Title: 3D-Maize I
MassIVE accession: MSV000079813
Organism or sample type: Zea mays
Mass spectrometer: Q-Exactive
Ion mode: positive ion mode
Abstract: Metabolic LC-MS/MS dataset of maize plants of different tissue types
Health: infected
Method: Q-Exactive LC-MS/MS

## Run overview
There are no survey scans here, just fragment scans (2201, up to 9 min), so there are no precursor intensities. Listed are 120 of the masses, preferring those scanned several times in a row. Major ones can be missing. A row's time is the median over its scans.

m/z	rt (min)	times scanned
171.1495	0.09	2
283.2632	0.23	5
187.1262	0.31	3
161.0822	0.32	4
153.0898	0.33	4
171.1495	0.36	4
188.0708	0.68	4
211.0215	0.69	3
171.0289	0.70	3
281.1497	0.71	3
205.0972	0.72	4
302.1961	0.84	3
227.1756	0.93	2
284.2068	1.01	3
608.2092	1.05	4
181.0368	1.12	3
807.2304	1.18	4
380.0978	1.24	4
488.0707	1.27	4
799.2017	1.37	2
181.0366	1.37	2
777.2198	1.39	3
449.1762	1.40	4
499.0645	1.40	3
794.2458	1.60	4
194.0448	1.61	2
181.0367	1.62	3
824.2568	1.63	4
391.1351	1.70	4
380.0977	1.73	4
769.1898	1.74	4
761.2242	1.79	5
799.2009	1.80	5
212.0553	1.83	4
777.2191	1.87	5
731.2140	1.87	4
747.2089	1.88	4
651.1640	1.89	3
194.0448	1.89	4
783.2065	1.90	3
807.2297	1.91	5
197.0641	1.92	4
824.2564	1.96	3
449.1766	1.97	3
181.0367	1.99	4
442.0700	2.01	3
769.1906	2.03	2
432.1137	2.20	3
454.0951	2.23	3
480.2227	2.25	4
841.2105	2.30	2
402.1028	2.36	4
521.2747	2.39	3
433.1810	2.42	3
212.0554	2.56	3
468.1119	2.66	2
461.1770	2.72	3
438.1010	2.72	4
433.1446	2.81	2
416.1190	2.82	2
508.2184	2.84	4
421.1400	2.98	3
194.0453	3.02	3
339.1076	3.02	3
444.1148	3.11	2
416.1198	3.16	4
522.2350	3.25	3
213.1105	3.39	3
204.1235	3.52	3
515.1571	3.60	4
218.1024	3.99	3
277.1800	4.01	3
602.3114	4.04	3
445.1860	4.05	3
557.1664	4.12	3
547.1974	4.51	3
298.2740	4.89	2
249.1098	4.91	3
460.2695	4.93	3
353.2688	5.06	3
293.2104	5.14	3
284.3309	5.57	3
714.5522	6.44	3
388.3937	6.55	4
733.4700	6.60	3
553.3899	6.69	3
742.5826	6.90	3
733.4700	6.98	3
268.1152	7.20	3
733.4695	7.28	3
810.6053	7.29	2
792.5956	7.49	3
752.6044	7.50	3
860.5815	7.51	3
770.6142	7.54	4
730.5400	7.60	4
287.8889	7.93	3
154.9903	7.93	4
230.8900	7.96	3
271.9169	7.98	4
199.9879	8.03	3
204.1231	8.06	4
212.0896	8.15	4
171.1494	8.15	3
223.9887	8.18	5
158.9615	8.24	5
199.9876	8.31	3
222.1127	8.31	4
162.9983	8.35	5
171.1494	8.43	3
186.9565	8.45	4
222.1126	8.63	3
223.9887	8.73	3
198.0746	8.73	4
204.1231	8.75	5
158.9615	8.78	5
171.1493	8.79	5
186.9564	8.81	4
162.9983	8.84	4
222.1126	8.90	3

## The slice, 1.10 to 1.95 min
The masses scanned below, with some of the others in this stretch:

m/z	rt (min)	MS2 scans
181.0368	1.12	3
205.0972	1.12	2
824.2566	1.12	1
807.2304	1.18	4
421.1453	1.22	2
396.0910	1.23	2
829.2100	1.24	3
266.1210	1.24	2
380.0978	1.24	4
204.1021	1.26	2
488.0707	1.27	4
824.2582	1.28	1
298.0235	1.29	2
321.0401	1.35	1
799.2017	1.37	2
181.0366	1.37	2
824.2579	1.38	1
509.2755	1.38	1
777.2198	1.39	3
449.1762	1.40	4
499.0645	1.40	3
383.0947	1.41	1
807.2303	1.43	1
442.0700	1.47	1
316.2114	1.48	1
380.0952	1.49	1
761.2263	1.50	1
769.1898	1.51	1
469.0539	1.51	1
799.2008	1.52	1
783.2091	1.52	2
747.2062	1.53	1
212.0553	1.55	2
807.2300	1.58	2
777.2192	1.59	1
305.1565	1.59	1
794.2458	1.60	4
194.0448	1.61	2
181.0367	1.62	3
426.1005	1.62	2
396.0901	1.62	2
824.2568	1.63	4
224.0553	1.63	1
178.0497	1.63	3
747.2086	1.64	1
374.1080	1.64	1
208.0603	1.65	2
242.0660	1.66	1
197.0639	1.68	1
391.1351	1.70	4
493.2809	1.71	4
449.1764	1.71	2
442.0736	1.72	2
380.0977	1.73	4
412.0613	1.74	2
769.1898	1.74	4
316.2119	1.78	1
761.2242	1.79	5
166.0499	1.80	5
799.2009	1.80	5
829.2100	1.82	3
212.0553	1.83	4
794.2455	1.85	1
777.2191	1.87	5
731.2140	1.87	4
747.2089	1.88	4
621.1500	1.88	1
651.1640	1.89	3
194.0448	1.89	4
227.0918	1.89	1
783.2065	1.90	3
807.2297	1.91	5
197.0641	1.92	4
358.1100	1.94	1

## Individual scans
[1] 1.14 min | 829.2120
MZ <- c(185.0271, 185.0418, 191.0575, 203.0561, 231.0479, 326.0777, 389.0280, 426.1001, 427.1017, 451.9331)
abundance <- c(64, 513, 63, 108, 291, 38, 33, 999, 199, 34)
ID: Ion formula probably C32H42N2NaO22+. Likely class: Organooxygen compounds.
Peak formulas, by exact mass:
  231.0479 C7H12NaO7+
  203.0561 C8H11O6+
  191.0575 C11H8N2Na+

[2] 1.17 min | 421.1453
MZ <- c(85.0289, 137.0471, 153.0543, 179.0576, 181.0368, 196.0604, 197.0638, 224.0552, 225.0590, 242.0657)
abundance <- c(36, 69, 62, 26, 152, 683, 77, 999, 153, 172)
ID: Likely COc1ccc2c(c1OC)OC(OC1OC(CO)C(O)C(O)C1O)C(=O)N2O or a close isomer (C16H21NO11, [M+NH4]+). Likely class: Organooxygen compounds.
Peak formulas, by exact mass:
  242.0657 C10H12NO6+
  224.0552 C10H10NO5+
  196.0604 C9H10NO4+
  181.0368 C8H7NO4+•
  153.0543 C8H9O3+

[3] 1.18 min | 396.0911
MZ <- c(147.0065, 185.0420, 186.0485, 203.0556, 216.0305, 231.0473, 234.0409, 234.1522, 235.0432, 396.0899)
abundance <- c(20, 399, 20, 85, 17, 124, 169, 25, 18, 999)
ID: Likely DIMBOA + O-Hex, COc1ccc2c(c1)OC(OC1OC(CO)C(O)C(O)C1O)C(=O)N2O or a close isomer (C15H19NO10, [M+Na]+).
Peak formulas, by exact mass:
  396.0899 precursor
  234.0409 C11H8NO5+
  231.0473 C7H12NaO7+
  216.0305 C11H6NO4+
  203.0556 C8H11O6+
  185.0420 C6H10NaO5+
  147.0065 C6H4NaO3+

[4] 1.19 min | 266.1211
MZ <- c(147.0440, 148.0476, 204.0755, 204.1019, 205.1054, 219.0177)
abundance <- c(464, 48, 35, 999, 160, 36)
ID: Likely formula C14H20NO2S ([M]+, ion C14H20NO2S+).
Peak formulas, by exact mass:
  204.1019 C12H14NO2+ loss of C2H6S
  147.0440 C9H7O2+
Chance of each structure for C14H20NO2S [M]+:
  24% C[S+](C)CCCNC(=O)C=Cc1ccc(O)cc1 (in silico)
  76% something else

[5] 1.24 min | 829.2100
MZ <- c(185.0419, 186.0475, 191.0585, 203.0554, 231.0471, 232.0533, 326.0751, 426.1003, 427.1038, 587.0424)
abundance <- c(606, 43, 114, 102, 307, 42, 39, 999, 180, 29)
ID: Ion formula probably C32H42N2NaO22+. Likely class: Organooxygen compounds.
Peak formulas, by exact mass:
  203.0554 C8H11O6+
  191.0585 C11H8N2Na+

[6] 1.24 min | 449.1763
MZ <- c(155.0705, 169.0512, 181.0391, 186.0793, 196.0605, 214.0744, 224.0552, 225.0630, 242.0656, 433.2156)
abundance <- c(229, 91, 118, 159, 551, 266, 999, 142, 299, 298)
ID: Likely formula C18H25NO11 ([M+NH4]+, ion C18H29N2O11+).
Peak formulas, by exact mass:
  242.0656 C10H12NO6+
  225.0630 C10H11NO5+•
  224.0552 C10H10NO5+
  214.0744 C12H10N2O2+•
  196.0605 C9H10NO4+
  186.0793 C11H10N2O+•
  155.0705 C8H11O3+

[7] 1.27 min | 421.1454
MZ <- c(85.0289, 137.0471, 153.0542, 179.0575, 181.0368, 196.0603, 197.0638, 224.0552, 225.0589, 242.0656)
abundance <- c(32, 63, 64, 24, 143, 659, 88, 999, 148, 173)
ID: Likely COc1ccc2c(c1OC)OC(OC1OC(CO)C(O)C(O)C1O)C(=O)N2O or a close isomer (C16H21NO11, [M+NH4]+). Likely class: Organooxygen compounds.
Peak formulas, by exact mass:
  242.0656 C10H12NO6+
  224.0552 C10H10NO5+
  196.0603 C9H10NO4+
  181.0368 C8H7NO4+•
  153.0542 C8H9O3+

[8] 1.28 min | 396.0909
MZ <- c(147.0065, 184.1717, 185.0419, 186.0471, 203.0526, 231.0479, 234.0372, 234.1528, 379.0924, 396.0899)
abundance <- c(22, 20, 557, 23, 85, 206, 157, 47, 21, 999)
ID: Likely DIMBOA + O-Hex, COc1ccc2c(c1)OC(OC1OC(CO)C(O)C(O)C1O)C(=O)N2O or a close isomer (C15H19NO10, [M+Na]+).
Peak formulas, by exact mass:
  396.0899 precursor
  234.0372 C9H9NNaO5+
  231.0479 C7H12NaO7+
  203.0526 C6H12NaO6+
  185.0419 C6H10NaO5+

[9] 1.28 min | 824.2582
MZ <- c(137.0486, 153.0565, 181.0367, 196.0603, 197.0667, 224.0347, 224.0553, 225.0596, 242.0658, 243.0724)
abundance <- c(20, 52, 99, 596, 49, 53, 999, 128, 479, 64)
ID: Likely formula C16H21NO11 ([2M+NH4]+, ion C32H46N3O22+). Another ion of the same compound would help confirm this.
Peak formulas, by exact mass:
  243.0724 C7H15O9+
  242.0658 C10H12NO6+
  224.0553 C10H10NO5+
  197.0667 C6H13O7+
  196.0603 C9H10NO4+

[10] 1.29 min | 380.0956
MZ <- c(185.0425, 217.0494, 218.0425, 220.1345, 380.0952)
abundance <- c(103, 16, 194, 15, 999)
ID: Likely formula C15H19NO9 ([M+Na]+, ion C15H19NNaO9+).
Peak formulas, by exact mass:
  380.0952 precursor
  218.0425 C9H9NNaO4+
  217.0494 C12H9O4+
  185.0425 C6H10NaO5+
Chance of each structure for C15H19NO9 [M+Na]+:
  26% cyclo-dopa 5-O-glucoside, O=C(O)C1Cc2cc(OC3OC(CO)C(O)C(O)C3O)c(O)cc2N1
  5% COc1ccc(C=C[N+](=O)[O-])cc1OC1OC(CO)C(O)C(O)C1O
  69% something else

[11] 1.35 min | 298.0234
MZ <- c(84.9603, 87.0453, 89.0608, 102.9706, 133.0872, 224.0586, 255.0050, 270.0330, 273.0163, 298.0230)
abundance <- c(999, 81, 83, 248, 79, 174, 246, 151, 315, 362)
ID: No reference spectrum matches. No confident formula. Small ions: 89.0608 C4H9O2+.

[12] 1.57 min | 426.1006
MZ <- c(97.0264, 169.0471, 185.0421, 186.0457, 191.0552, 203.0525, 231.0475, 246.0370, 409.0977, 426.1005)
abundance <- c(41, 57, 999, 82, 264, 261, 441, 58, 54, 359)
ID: Likely formula C16H21NO11 ([M+Na]+, ion C16H21NNaO11+). Likely class: Organooxygen compounds.
Peak formulas, by exact mass:
  426.1005 precursor
  246.0370 C10H9NNaO5+
  231.0475 C7H12NaO7+
  203.0525 C6H12NaO6+
  191.0552 C7H11O6+
  185.0421 C6H10NaO5+
  169.0471 C6H10NaO4+
  97.0264 C3H6NaO2+
Chance of each structure for C16H21NO11 [M+Na]+:
  46% COc1ccc2c(c1OC)OC(OC1OC(CO)C(O)C(O)C1O)C(=O)N2O
  5% COc1ccc2c(c1)OC(O)(C1(O)C(O)OC(CO)C(O)C1O)C(=O)N2OC
  4% COc1cc2c(cc1OC)N(O)C(=O)C(OC1OC(CO)C(O)C(O)C1O)O2 (in silico)
  4% COc1c(CO)ccc2c1OC(OC1OC(CO)C(O)C(O)C1O)C(=O)N2O
  41% something else

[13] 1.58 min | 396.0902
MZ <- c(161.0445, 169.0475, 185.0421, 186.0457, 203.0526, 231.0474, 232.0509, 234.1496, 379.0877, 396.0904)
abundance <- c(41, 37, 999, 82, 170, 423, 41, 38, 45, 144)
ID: Likely DIMBOA + O-Hex, COc1ccc2c(c1)OC(OC1OC(CO)C(O)C(O)C1O)C(=O)N2O or a close isomer (C15H19NO10, [M+Na]+).
Peak formulas, by exact mass:
  396.0904 precursor
  231.0474 C7H12NaO7+
  203.0526 C6H12NaO6+
  185.0421 C6H10NaO5+
  161.0445 C6H9O5+

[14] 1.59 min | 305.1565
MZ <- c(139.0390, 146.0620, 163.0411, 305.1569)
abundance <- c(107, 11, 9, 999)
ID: [M+Na]+ of C12H26O7, probably Hexaethylene glycol, OCCOCCOCCOCCOCCOCCO. Likely class: Organooxygen compounds. Another ion of the same compound would help confirm this.
Peak formulas, by exact mass:
  305.1569 precursor
  139.0390 C7H7O3+

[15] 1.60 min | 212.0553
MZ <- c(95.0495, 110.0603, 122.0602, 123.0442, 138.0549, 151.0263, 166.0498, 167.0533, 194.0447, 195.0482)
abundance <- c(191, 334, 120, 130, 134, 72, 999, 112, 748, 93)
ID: Composition C9H10NO5+; not identified further. Likely class: Benzoxazines.
Peak formulas, by exact mass:
  194.0447 C9H8NO4+ loss of H2O
  166.0498 C8H8NO3+ loss of CH2O2
  138.0549 C7H8NO2+ loss of C2H2O3
  123.0442 C7H7O2+ loss of C2H3NO3
  122.0602 C7H8NO+ loss of C2H2O4
  110.0603 C6H8NO+
  95.0495 C6H7O+

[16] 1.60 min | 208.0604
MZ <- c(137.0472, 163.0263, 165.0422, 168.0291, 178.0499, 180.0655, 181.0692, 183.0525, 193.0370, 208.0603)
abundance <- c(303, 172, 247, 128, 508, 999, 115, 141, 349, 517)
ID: Composition C10H10NO4+; not identified further.
Peak formulas, by exact mass:
  208.0603 precursor
  193.0370 C9H7NO4+•
  183.0525 C8H9NO4+•
  180.0655 C9H10NO3+ loss of CO
  178.0499 C9H8NO3+ loss of CH2O
  168.0291 C7H6NO4+ loss of C3H4
  165.0422 C8H7NO3+•
  163.0263 C8H5NO3+•
  137.0472 C7H7NO2+•

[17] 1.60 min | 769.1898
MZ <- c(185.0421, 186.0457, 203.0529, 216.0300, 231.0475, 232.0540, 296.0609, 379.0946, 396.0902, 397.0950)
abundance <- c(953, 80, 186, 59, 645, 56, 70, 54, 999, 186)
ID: Composition C30H38N2NaO20+; not identified further.
Peak formulas, by exact mass:
  396.0902 C15H19NNaO10+
  216.0300 C11H6NO4+
  203.0529 C6H12NaO6+
  185.0421 C6H10NaO5+

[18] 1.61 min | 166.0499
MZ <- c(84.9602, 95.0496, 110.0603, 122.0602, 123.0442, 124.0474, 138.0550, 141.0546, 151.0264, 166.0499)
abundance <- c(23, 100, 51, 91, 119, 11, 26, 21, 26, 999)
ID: Tentative: Coixol (C8H7NO3, [M+H]+), COc1ccc2[nH]c(=O)oc2c1, or a close isomer. Class: Organoheterocyclic compounds > Benzoxazoles.
Peak formulas, by exact mass:
  166.0499 precursor
  151.0264 C7H5NO3+•
  138.0550 C7H8NO2+ loss of CO
  123.0442 C7H7O2+ loss of HNCO
  122.0602 C7H8NO+ loss of CO2
  110.0603 C6H8NO+ loss of C2O2
  95.0496 C6H7O+ loss of C2HNO2

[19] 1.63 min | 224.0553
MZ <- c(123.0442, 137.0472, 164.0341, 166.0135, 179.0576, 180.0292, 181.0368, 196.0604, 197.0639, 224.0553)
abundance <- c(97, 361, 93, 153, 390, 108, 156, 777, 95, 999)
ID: Composition C10H10NO5+; not identified further.
Peak formulas, by exact mass:
  224.0553 precursor
  196.0604 C9H10NO4+ loss of CO
  181.0368 C8H7NO4+•
  180.0292 C8H6NO4+ loss of C2H4O
  179.0576 C9H9NO3+•
  166.0135 C7H4NO4+ loss of C3H6O
  164.0341 C8H6NO3+ loss of C2H4O2
  137.0472 C7H7NO2+•
  123.0442 C7H7O2+

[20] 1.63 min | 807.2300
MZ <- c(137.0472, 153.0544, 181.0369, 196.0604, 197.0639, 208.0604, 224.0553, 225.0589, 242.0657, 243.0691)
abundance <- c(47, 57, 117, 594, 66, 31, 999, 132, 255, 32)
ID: Composition C32H43N2O22+; not identified further. Likely class: Organooxygen compounds.
Peak formulas, by exact mass:
  242.0657 C10H12NO6+
  224.0553 C10H10NO5+
  196.0604 C9H10NO4+
  181.0369 C8H7NO4+•
  153.0544 C8H9O3+

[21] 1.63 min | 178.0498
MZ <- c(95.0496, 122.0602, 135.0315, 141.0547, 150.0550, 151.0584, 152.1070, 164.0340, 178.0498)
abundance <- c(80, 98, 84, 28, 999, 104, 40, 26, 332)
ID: Composition C9H8NO3+; not identified further.
Peak formulas, by exact mass:
  178.0498 precursor
  150.0550 C8H8NO2+ loss of CO
  122.0602 C7H8NO+ loss of C2O2
  95.0496 C6H7O+ loss of C3HNO2

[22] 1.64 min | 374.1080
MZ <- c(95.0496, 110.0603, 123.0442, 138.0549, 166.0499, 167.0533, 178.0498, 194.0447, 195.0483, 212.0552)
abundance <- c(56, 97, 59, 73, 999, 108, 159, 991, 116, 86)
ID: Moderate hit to DIMBOA + O-Hex, COc1ccc2c(c1)OC(OC1OC(CO)C(O)C(O)C1O)C(=O)N2O; C15H19NO10 as [M+H]+. The formula is firmer than the structure. Compound class: Organooxygen compounds.
Peak formulas, by exact mass:
  212.0552 C9H10NO5+
  194.0447 C9H8NO4+
  178.0498 C9H8NO3+
  166.0499 C8H8NO3+
  138.0549 C7H8NO2+
  110.0603 C6H8NO+
  95.0496 C6H7O+

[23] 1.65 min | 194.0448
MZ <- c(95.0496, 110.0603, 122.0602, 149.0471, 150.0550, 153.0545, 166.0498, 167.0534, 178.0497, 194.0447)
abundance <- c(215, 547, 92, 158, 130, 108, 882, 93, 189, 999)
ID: Composition C9H8NO4+; not identified further.
Peak formulas, by exact mass:
  194.0447 precursor
  166.0498 C8H8NO3+ loss of CO
  150.0550 C8H8NO2+ loss of CO2
  149.0471 C8H7NO2+•
  122.0602 C7H8NO+ loss of C2O3
  110.0603 C6H8NO+ loss of C3O3
  95.0496 C6H7O+ loss of C3HNO3

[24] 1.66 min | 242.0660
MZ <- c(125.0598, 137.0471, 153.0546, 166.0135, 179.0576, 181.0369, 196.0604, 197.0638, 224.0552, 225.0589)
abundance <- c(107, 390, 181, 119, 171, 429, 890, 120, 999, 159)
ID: Composition C10H12NO6+; not identified further.
Peak formulas, by exact mass:
  224.0552 C10H10NO5+ loss of H2O
  196.0604 C9H10NO4+ loss of CH2O2
  181.0369 C8H7NO4+•
  179.0576 C9H9NO3+•
  166.0135 C7H4NO4+ loss of C3H8O2
  153.0546 C8H9O3+ loss of C2H3NO3
  137.0471 C7H7NO2+•
  125.0598 C7H9O2+

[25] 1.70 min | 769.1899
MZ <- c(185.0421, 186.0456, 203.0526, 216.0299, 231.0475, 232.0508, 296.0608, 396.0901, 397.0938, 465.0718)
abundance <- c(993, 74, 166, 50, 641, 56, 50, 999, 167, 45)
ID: Composition C30H38N2NaO20+; not identified further.
Peak formulas, by exact mass:
  396.0901 C15H19NNaO10+
  216.0299 C11H6NO4+
  185.0421 C6H10NaO5+

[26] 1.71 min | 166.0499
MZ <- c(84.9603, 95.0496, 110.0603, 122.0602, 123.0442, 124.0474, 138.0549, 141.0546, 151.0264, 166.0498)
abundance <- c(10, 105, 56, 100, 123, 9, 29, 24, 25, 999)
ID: Formula C8H7NO3, ion [M+H]+. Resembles Coixol (COc1ccc2[nH]c(=O)oc2c1) but not peak for peak; possibly an isomer. Compound class: Organoheterocyclic compounds > Benzoxazoles.
Peak formulas, by exact mass:
  166.0498 precursor
  151.0264 C7H5NO3+•
  138.0549 C7H8NO2+ loss of CO
  123.0442 C7H7O2+ loss of HNCO
  122.0602 C7H8NO+ loss of CO2
  110.0603 C6H8NO+ loss of C2O2
  95.0496 C6H7O+ loss of C2HNO2

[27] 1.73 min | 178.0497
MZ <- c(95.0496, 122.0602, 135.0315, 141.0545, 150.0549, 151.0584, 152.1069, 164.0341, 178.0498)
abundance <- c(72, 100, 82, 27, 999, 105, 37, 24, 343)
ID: Composition C9H8NO3+; not identified further.
Peak formulas, by exact mass:
  178.0498 precursor
  150.0549 C8H8NO2+ loss of CO
  122.0602 C7H8NO+ loss of C2O2
  95.0496 C6H7O+ loss of C3HNO2

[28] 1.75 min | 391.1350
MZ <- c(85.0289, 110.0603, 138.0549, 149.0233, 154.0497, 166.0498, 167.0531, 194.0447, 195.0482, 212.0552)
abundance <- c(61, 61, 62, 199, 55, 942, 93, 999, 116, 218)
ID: DIMBOA + O-Hex, COc1ccc2c(c1)OC(OC1OC(CO)C(O)C(O)C1O)C(=O)N2O or a close isomer (C15H19NO10, [M+NH4]+). Likely class: Organooxygen compounds.
Peak formulas, by exact mass:
  212.0552 C9H10NO5+
  194.0447 C9H8NO4+
  166.0498 C8H8NO3+
  154.0497 C7H8NO3+
  149.0233 C8H5O3+
  138.0549 C7H8NO2+
  110.0603 C6H8NO+
  85.0289 C4H5O2+

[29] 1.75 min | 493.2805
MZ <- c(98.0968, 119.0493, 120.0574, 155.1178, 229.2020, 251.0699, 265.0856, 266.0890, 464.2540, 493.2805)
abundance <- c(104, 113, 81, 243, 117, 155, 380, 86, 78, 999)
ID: [M+H]+ of C28H36N4O4; a weak lead is O=C1C2c3cc(ccc3OC2c2ccc(O)cc2)C2CC(O)=NCCCN1CCCCNCCCN2 or something close to it. Likely class: 2-arylbenzofuran flavonoids.
Peak formulas, by exact mass:
  493.2805 precursor
  464.2540 C27H34N3O4+ loss of CH3N
  229.2020 C11H25N4O+
  155.1178 C8H15N2O+
  120.0574 C8H8O+•
  119.0493 C8H7O+
  98.0968 C6H12N+
Chance of each structure for C28H36N4O4 [M+H]+:
  35% O=C1C2c3cc(ccc3OC2c2ccc(O)cc2)C2CC(O)=NCCCN1CCCCNCCCN2
  12% O=C1CC2NCCCNCCCCN(CCCN1)C(=O)C=Cc1ccc(O)c(c1)Oc1ccc2cc1
  11% O=C1CC2NCCCNCCCCN(CCCN1)C(=O)C1c3c(cccc32)OC1c1ccc(O)cc1
  6% O=C1CC2NCCCCNCCCN(CCCN1)C(=O)C1c3cc2ccc3OC1c1ccc(O)cc1
  36% something else

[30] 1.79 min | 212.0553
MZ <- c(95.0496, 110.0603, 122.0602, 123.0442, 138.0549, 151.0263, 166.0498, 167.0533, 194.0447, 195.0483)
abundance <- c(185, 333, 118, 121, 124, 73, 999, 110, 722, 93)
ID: Composition C9H10NO5+; not identified further. Likely class: Benzoxazines.
Peak formulas, by exact mass:
  194.0447 C9H8NO4+ loss of H2O
  166.0498 C8H8NO3+ loss of CH2O2
  138.0549 C7H8NO2+ loss of C2H2O3
  123.0442 C7H7O2+ loss of C2H3NO3
  122.0602 C7H8NO+ loss of C2H2O4
  110.0603 C6H8NO+
  95.0496 C6H7O+

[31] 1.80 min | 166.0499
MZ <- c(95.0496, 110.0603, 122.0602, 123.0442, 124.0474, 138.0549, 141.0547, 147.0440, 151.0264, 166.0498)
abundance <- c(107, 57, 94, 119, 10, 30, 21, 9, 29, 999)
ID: [M+H]+ of C8H7NO3. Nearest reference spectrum Coixol, COc1ccc2[nH]c(=O)oc2c1; the fit is partial, so an isomer is as likely. (Benzoxazoles).
Peak formulas, by exact mass:
  166.0498 precursor
  151.0264 C7H5NO3+•
  138.0549 C7H8NO2+ loss of CO
  123.0442 C7H7O2+ loss of HNCO
  122.0602 C7H8NO+ loss of CO2
  110.0603 C6H8NO+ loss of C2O2
  95.0496 C6H7O+ loss of C2HNO2

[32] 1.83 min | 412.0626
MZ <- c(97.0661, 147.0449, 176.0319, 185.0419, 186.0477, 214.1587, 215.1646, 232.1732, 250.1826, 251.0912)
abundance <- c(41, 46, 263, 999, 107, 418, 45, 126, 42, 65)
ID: Ion formula probably C15H19KNO10+. Another ion of the same compound would help confirm this.

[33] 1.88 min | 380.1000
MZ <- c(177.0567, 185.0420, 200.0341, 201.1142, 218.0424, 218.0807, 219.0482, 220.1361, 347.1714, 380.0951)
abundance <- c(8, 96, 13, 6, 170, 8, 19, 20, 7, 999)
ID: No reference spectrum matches. Ranked ion formulas (unconfirmed): C14H22NO9S+ 0.20.

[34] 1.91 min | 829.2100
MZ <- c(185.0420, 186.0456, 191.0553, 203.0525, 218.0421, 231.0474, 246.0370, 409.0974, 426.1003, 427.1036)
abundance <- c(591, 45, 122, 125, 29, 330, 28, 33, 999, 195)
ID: Ion formula probably C32H42N2NaO22+. Likely class: Organooxygen compounds.
Peak formulas, by exact mass:
  191.0553 C7H11O6+

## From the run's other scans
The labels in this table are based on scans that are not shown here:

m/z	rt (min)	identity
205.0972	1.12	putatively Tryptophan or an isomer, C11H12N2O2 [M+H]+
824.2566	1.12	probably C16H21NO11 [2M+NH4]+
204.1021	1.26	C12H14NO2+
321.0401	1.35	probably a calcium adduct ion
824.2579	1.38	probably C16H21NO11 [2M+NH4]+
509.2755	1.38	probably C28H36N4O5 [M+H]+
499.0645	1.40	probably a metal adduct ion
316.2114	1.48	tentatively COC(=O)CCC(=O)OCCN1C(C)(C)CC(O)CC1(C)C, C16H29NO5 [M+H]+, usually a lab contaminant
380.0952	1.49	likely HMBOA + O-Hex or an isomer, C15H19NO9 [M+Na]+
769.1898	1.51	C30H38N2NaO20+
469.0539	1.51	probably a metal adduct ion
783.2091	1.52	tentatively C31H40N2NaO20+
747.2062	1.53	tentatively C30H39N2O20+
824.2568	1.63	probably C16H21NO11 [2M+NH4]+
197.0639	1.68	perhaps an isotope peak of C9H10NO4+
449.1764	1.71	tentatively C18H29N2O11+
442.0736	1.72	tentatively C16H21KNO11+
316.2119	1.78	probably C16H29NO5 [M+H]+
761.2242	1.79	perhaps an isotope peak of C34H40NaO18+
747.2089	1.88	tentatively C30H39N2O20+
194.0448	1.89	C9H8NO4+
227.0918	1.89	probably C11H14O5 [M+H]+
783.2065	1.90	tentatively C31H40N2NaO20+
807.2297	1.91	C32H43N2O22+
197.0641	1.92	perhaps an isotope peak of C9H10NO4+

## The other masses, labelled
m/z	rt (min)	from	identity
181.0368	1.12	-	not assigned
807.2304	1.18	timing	probably [2M+H]+ of the molecule that gives 824.2566 (C16H21NO11)
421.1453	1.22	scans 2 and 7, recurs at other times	likely COc1ccc2c(c1OC)OC(OC1OC(CO)C(O)C(O)C1O)C(=O)N2O or an isomer, C16H21NO11 [M+NH4]+ (perhaps background, or a peak's tail)
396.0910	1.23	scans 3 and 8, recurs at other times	likely DIMBOA + O-Hex or an isomer, C15H19NO10 [M+Na]+ (perhaps background, or a peak's tail)
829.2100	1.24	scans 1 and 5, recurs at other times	tentatively C32H42N2NaO22+ (perhaps background, or a peak's tail)
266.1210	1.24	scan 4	probably C14H20NO2S [M]+
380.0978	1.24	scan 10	probably C15H19NO9 [M+Na]+
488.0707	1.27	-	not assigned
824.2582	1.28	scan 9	probably C16H21NO11 [2M+NH4]+
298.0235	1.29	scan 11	not assigned
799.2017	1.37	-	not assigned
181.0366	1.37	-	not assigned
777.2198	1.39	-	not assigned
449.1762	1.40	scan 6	probably C18H25NO11 [M+NH4]+
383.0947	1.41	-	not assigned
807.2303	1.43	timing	probably [2M+H]+ of the molecule that gives 824.2579 (C16H21NO11)
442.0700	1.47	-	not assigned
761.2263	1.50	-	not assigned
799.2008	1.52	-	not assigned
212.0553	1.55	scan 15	C9H10NO5+
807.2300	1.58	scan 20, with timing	probably [2M+H]+ of the molecule that gives 824.2568 (C16H21NO11)
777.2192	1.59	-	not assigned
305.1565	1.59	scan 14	likely Hexaethylene glycol, C12H26O7 [M+Na]+, usually a lab contaminant
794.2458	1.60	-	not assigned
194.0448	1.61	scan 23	C9H8NO4+
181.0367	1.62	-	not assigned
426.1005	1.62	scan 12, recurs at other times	probably C16H21NO11 [M+Na]+ (perhaps background, or a peak's tail)
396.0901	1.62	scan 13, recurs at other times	likely DIMBOA + O-Hex or an isomer, C15H19NO10 [M+Na]+ (perhaps background, or a peak's tail)
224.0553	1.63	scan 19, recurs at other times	C10H10NO5+ (perhaps background, or a peak's tail)
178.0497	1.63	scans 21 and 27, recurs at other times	C9H8NO3+ (perhaps background, or a peak's tail)
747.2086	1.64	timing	probably [2M+H]+ of the molecule that gives 391.1351 (DIMBOA + O-Hex or an isomer)
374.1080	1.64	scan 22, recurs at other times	tentatively DIMBOA + O-Hex or an isomer, C15H19NO10 [M+H]+ (perhaps background, or a peak's tail)
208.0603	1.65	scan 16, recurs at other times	C10H10NO4+ (perhaps background, or a peak's tail)
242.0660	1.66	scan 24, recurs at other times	C10H12NO6+ (perhaps background, or a peak's tail)
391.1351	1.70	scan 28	DIMBOA + O-Hex or an isomer, C15H19NO10 [M+NH4]+
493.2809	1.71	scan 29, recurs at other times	tentatively O=C1C2c3cc(ccc3OC2c2ccc(O)cc2)C2CC(O)=NCCCN1CCCCNCCCN2 or an isomer, C28H36N4O4 [M+H]+ (perhaps background, or a peak's tail)
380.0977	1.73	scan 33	not assigned
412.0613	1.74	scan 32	tentatively C15H19KNO10+
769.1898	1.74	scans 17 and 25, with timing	probably [2M+Na]+ of the molecule that gives 391.1351 (DIMBOA + O-Hex or an isomer)
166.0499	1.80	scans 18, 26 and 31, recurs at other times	tentatively Coixol or an isomer, C8H7NO3 [M+H]+ (perhaps background, or a peak's tail)
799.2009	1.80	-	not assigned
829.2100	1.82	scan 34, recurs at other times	tentatively C32H42N2NaO22+ (perhaps background, or a peak's tail)
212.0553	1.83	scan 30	C9H10NO5+
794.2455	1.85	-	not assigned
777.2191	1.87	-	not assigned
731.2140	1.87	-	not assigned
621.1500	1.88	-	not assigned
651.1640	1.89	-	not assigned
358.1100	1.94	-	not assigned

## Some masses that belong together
- At 1.12 min, 2 masses probably come from one molecule, C16H21NO11: 824.2566 [2M+NH4]+ and 807.2304 [2M+H]+.
- At 1.38 min, 2 masses probably come from one molecule, C16H21NO11: 824.2579 [2M+NH4]+ and 807.2303 [2M+H]+.
- At 1.63 min, 2 masses probably come from one molecule, C16H21NO11: 824.2568 [2M+NH4]+ and 807.2300 [2M+H]+.
- At 1.70 min, 3 masses probably come from one molecule, DIMBOA + O-Hex or an isomer (C15H19NO10): 391.1351 [M+NH4]+, 747.2086 [2M+H]+ and 769.1898 [2M+Na]+.